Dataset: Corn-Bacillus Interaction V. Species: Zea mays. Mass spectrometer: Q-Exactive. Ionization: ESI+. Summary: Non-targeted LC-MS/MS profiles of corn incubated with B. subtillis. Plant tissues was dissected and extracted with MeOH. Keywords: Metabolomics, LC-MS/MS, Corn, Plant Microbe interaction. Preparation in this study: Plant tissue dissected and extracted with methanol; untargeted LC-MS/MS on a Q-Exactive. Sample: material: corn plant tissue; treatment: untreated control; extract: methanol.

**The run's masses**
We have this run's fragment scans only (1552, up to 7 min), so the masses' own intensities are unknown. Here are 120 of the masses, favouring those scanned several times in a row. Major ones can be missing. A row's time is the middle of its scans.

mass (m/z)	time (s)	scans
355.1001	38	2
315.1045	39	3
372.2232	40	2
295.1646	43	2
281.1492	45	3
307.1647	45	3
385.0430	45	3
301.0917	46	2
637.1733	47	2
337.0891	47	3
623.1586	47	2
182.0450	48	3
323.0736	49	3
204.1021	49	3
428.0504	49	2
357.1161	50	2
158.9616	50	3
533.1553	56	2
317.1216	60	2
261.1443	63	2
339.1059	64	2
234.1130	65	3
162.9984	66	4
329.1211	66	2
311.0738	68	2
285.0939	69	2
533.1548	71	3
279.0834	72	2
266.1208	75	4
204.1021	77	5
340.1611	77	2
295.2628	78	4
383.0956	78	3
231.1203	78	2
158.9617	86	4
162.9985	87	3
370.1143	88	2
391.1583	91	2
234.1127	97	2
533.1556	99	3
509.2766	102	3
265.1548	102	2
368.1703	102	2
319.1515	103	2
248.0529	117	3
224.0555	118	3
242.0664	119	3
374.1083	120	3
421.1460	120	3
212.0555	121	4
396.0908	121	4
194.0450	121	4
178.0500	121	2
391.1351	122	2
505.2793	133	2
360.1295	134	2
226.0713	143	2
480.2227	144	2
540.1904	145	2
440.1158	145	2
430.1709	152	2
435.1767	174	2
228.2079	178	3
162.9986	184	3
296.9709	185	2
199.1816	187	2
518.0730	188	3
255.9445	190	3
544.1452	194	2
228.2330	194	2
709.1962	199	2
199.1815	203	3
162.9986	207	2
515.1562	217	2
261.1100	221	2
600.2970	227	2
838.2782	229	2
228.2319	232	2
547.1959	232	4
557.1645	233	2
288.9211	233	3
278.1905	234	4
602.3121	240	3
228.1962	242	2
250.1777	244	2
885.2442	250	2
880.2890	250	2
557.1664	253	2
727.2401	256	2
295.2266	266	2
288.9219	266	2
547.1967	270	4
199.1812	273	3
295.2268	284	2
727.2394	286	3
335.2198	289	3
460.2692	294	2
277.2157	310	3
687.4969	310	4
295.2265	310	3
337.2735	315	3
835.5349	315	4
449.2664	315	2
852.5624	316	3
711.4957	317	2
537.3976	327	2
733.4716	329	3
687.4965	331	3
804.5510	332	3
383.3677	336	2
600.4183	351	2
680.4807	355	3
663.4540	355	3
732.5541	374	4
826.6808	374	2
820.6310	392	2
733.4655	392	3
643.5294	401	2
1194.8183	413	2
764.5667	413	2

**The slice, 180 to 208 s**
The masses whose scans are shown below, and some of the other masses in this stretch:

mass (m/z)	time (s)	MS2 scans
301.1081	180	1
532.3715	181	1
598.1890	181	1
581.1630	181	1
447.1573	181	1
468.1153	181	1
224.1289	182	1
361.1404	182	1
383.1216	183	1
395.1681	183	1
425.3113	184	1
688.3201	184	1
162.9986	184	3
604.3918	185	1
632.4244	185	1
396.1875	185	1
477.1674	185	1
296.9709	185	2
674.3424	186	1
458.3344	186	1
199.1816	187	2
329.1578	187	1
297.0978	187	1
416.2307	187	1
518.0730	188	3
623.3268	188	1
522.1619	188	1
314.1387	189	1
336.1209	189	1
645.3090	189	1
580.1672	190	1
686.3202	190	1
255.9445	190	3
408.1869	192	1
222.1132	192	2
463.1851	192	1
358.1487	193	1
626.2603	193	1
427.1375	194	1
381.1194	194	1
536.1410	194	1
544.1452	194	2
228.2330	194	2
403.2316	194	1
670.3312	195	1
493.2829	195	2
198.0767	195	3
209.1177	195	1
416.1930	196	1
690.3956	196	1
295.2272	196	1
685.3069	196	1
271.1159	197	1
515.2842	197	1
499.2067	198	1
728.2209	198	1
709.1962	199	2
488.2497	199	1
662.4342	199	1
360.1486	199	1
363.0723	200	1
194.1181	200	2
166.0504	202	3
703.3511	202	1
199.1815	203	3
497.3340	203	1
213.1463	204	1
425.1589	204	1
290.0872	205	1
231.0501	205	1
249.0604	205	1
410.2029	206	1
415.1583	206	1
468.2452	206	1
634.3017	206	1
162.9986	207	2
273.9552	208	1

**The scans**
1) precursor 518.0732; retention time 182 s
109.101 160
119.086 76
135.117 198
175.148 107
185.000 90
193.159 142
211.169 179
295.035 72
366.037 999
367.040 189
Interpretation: Small ions: 135.117 C10H15+, 119.086 C9H11+, 109.101 C8H13+.

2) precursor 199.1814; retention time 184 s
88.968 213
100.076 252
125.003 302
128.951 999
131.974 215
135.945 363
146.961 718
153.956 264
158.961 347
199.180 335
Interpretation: Ion formula probably C11H23N2O+. The call may need more than this one scan. Some main peaks are unassigned, so the spectrum may be mixed.

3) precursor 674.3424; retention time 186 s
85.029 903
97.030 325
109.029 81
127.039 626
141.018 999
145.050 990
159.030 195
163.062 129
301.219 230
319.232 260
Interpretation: Ion C32H52NO14+, likely [M+NH4]+ of C32H48O14; structure open.
Assigned peaks: 145.050 C6H9O4+; 141.018 C6H5O4+; 127.039 C6H7O3+; 109.029 C6H5O2+; 85.029 C4H5O2+

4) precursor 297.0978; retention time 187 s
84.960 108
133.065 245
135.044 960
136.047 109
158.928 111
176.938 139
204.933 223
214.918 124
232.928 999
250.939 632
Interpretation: Ion formula probably C14H17O7+. Some main peaks are unassigned, so the spectrum may be mixed.

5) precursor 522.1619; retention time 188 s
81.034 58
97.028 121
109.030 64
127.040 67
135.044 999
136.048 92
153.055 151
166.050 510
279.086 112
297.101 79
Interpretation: Small ions: 97.028 C5H5O2+.

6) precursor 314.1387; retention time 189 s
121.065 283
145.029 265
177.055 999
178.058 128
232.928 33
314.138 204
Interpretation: Putatively feruloyltyramine (C18H19NO4, [M+H]+): COc1cc(C=CC(=O)NCCc2ccc(O)cc2)ccc1O.
Assigned peaks: 314.138 C18H20NO4+ precursor; 177.055 C10H9O3+ feruloyl acylium; 145.029 C9H5O2+ (loss of C9H15NO2); 121.065 C8H9O+ (piece *CCc1ccc(O)cc1)

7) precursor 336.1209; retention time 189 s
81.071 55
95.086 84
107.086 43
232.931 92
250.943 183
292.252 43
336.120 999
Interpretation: Comes out with scan 6, and the two masses fit one molecule, C18H19NO4, as [M+H]+ there and [M+Na]+ here. So this ion is probably C18H19NNaO4+.

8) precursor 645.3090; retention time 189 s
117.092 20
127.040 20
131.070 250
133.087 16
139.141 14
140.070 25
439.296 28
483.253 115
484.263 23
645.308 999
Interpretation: Mass differences fit C6H10O5 to 483.253. Small ions: 133.087 C6H13O3+, 131.070 C6H11O3+, 117.092 C6H13O2+.

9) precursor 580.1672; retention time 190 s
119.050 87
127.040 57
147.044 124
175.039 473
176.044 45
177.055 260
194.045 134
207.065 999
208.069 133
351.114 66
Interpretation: Ion C26H30NO14+, likely [M+H]+ of C26H29NO14; structure open.
Assigned peaks: 207.065 C11H11O4+; 194.045 C9H8NO4+; 177.055 C10H9O3+; 175.039 C10H7O3+; 147.044 C9H7O2+

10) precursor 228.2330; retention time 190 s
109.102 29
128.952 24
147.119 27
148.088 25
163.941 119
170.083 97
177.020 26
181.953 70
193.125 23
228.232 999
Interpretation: Ion formula probably C14H30NO+.

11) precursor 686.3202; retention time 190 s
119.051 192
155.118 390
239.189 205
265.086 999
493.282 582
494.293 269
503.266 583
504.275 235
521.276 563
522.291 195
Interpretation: Unknown.

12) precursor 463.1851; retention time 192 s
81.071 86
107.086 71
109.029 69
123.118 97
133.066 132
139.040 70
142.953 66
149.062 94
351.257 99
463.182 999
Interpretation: Composition C24H28N2NaO6+; not identified further. This ion alone may not settle the call.

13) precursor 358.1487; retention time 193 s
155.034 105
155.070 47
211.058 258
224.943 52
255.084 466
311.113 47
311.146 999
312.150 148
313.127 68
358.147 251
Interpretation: Candidate ion formulas, none certain: C20H24NO3S+ 0.12.

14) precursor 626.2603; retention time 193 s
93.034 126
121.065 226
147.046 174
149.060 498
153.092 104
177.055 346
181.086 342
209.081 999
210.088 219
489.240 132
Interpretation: Ion formula probably C33H40NO11+.
Assigned peaks: 210.088 C11H14O4+•; 209.081 C11H13O4+; 181.086 C10H13O3+; 177.055 C10H9O3+; 153.092 C9H13O2+; 149.060 C9H9O2+; 121.065 C8H9O+; 93.034 C6H5O+

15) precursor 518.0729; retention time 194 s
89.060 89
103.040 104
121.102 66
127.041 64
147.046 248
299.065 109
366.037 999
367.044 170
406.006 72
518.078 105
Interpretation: Small ions: 103.040 C4H7O3+, 89.060 C4H9O2+.

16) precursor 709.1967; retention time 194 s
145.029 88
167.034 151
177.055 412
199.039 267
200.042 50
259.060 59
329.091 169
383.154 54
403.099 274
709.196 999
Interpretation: Ion C30H38NaO18+, likely [M+Na]+ of C30H38O18; structure open.
Assigned peaks: 709.196 C30H38NaO18+ precursor; 403.099 C18H20NaO9+; 259.060 C14H11O5+; 199.039 C12H7O3+; 177.055 C10H9O3+; 167.034 C8H7O4+; 145.029 C9H5O2+
Possible structures for C30H38O18 [M+Na]+ (probability): 19% COc1cc(C=CC(=O)OC2C(O)C(CO)OC2(COC(C)=O)OC2OC(COC(C)=O)C(O)C(OC(C)=O)C2OC(C)=O)ccc1O; 17% COc1cc(C=CC(=O)OCC2OC(COC(C)=O)(OC3OC(COC(C)=O)C(OC(C)=O)C(O)C3OC(C)=O)C(O)C2O)ccc1O; 64% something else

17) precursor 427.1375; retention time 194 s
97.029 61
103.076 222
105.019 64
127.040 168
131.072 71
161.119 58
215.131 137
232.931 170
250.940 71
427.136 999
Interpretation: Small ions: 103.076 C5H11O2+.

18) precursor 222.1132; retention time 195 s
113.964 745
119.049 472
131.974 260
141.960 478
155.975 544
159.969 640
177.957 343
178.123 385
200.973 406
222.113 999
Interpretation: Composition C12H16NO3+; not identified further. A better scan would help confirm this. Some main peaks are unassigned, so the spectrum may be mixed.

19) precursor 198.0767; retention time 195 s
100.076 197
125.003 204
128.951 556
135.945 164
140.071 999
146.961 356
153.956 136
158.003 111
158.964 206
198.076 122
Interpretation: Ion formula probably C9H12NO4+. The call may need more than this one scan. Some main peaks are unassigned, so the spectrum may be mixed.

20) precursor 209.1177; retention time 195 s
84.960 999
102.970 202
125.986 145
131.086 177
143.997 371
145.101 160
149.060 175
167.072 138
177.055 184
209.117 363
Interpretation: Composition C12H17O3+; not identified further. Some main peaks are unassigned, so the spectrum may be mixed.

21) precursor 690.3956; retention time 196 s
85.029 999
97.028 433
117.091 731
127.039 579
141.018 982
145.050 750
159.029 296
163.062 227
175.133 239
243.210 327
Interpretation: Small ions: 127.039 C6H7O3+, 117.091 C6H13O2+, 97.028 C5H5O2+, 85.029 C4H5O2+.

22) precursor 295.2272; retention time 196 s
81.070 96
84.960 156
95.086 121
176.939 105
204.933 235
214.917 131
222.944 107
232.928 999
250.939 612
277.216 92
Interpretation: Ion formula probably C18H31O3+. The call may need more than this one scan. Some main peaks are unassigned, so the spectrum may be mixed.

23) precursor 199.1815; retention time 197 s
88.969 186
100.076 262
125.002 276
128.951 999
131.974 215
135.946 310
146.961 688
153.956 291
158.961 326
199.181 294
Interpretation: Ion formula probably C11H23N2O+. The call may need more than this one scan. Some main peaks are unassigned, so the spectrum may be mixed.

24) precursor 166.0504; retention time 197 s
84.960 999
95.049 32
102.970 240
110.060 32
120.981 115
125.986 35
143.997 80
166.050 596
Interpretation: Reads as calcium adduct ion (CaC2H12N3O3+).

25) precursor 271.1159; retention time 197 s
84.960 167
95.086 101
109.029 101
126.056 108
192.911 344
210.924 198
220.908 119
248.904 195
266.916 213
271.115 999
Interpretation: Likely inorganic or metal-containing ion.

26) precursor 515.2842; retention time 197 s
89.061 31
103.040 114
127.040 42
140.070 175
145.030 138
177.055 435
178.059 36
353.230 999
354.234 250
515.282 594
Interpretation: Ion formula probably C24H44NaO10+. A better scan would help confirm this.
Assigned peaks: 515.282 C24H44NaO10+ precursor; 353.230 C18H34NaO5+ (loss of C6H10O5); 177.055 C10H9O3+; 127.040 C6H7O3+

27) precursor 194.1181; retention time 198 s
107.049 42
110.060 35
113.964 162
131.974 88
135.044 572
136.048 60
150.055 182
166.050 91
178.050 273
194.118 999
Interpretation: Ion C11H16NO2+, likely [M+H]+ of C11H15NO2; structure open.
Assigned peaks: 194.118 C11H16NO2+ precursor; 150.055 C8H8NO2+ (loss of C3H8); 135.044 C8H7O2+ (loss of C3H9N); 110.060 C6H8NO+ (loss of C5H8O); 107.049 C7H7O+ (loss of C4H9NO)

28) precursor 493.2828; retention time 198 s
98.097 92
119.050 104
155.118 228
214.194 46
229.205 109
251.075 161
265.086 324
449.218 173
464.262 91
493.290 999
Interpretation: Small ions: 155.118 C8H15N2O+.

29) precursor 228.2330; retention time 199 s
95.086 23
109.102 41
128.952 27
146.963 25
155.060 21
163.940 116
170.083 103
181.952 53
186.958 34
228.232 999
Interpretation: Ion formula probably C14H30NO+.

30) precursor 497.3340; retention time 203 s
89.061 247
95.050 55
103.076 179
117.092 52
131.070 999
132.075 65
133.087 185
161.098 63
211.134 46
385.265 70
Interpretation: Small ions: 117.092 C6H13O2+, 89.061 C4H9O2+.

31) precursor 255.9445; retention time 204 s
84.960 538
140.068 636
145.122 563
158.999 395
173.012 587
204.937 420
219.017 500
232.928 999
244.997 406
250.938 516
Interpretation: Likely inorganic or metal-containing ion. A better scan would help confirm this.

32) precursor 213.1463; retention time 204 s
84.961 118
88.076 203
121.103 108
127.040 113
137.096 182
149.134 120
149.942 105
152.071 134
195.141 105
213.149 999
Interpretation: Ion formula probably C12H21O3+.

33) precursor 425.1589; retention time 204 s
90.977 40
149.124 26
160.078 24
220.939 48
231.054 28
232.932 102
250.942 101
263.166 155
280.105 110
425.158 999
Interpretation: Ion formula probably C22H26NaO7+. This ion alone may not settle the call.

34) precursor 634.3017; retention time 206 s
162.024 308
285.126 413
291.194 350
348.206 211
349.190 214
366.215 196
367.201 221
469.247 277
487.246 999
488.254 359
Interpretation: Ion C28H48N3O11S+, likely [M+H]+ of C28H47N3O11S; structure open. A better scan would help confirm this.
Assigned peaks: 488.254 C20H42NO10S+ (loss of C8H6N2O); 469.247 C21H41O9S+ (loss of C7H7N3O2); 366.215 C19H30N2O5+•; 349.190 C19H27NO5+•; 348.206 C22H26N3O+; 162.024 C8H6N2S+•
Possible structures for C28H47N3O11S [M+H]+ (probability): 11% CCCCCC(O)C=CC1C(SCC(NC(=O)CCC(N)C(=O)O)C(=O)NCC(=O)O)CC(O)C1CC(O)CCC(=O)O (in silico); 89% something else

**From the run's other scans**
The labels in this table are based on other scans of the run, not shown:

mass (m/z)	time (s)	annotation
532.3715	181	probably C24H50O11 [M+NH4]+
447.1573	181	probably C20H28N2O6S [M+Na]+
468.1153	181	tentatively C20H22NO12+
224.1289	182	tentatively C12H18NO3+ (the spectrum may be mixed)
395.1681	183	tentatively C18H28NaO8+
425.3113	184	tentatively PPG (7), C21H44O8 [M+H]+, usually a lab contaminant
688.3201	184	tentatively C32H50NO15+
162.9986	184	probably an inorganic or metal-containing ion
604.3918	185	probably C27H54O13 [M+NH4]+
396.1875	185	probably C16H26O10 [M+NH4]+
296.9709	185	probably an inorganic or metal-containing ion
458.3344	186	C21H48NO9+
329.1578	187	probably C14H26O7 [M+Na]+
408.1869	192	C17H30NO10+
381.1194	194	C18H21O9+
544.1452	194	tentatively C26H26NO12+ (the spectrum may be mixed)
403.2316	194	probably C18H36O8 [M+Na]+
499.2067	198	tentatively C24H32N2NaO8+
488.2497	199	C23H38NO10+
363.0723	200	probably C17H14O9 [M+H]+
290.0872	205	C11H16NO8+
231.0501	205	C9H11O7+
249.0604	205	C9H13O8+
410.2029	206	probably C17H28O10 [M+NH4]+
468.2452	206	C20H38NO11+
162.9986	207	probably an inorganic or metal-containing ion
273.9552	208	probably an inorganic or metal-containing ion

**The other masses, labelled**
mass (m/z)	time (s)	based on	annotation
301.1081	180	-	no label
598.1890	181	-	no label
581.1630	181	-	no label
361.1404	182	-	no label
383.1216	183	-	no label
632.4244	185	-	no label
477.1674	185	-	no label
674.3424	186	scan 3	probably C32H48O14 [M+NH4]+
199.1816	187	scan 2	tentatively C11H23N2O+ (the spectrum may be mixed)
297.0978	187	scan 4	tentatively C14H17O7+ (the spectrum may be mixed)
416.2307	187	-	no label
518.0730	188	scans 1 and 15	no label
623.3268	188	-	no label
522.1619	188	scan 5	no label
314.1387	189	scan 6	putatively feruloyltyramine, C18H19NO4 [M+H]+
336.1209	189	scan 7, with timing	probably [M+Na]+ of the molecule that gives 314.1387 (putatively feruloyltyramine)
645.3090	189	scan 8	no label
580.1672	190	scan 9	probably C26H29NO14 [M+H]+
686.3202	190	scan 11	no label
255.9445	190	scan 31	probably an inorganic or metal-containing ion
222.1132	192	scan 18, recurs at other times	probably C12H16NO3+ (the spectrum may be mixed) (perhaps background, or a peak's tail)
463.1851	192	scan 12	probably C24H28N2NaO6+
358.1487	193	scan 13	no label
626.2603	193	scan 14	tentatively C33H40NO11+
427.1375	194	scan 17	no label
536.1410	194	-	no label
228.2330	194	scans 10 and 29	tentatively C14H30NO+
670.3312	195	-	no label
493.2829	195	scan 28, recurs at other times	no label (perhaps background, or a peak's tail)
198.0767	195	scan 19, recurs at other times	tentatively C9H12NO4+ (the spectrum may be mixed) (perhaps background, or a peak's tail)
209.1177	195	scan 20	probably C12H17O3+ (the spectrum may be mixed)
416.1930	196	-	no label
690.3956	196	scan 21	no label
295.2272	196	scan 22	tentatively C18H31O3+ (the spectrum may be mixed)
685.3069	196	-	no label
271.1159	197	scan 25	probably an inorganic or metal-containing ion
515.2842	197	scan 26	tentatively C24H44NaO10+
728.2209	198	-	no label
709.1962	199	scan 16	probably C30H38O18 [M+Na]+
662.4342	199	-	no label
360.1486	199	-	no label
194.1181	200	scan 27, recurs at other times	probably C11H15NO2 [M+H]+ (perhaps background, or a peak's tail)
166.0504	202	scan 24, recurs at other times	probably a calcium adduct ion (perhaps background, or a peak's tail)
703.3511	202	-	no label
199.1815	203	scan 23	tentatively C11H23N2O+ (the spectrum may be mixed)
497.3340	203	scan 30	no label
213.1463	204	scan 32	tentatively C12H21O3+
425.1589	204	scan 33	tentatively C22H26NaO7+
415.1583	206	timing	probably [M+Na]+ of the molecule that gives 410.2029 (C17H28O10)
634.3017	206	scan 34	probably C28H47N3O11S [M+H]+

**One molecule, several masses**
- At 189 s, 2 masses probably come from one molecule, putatively feruloyltyramine (C18H19NO4): 314.1387 [M+H]+ and 336.1209 [M+Na]+.
- At 206 s, 2 masses probably come from one molecule, C17H28O10: 410.2029 [M+NH4]+ and 415.1583 [M+Na]+.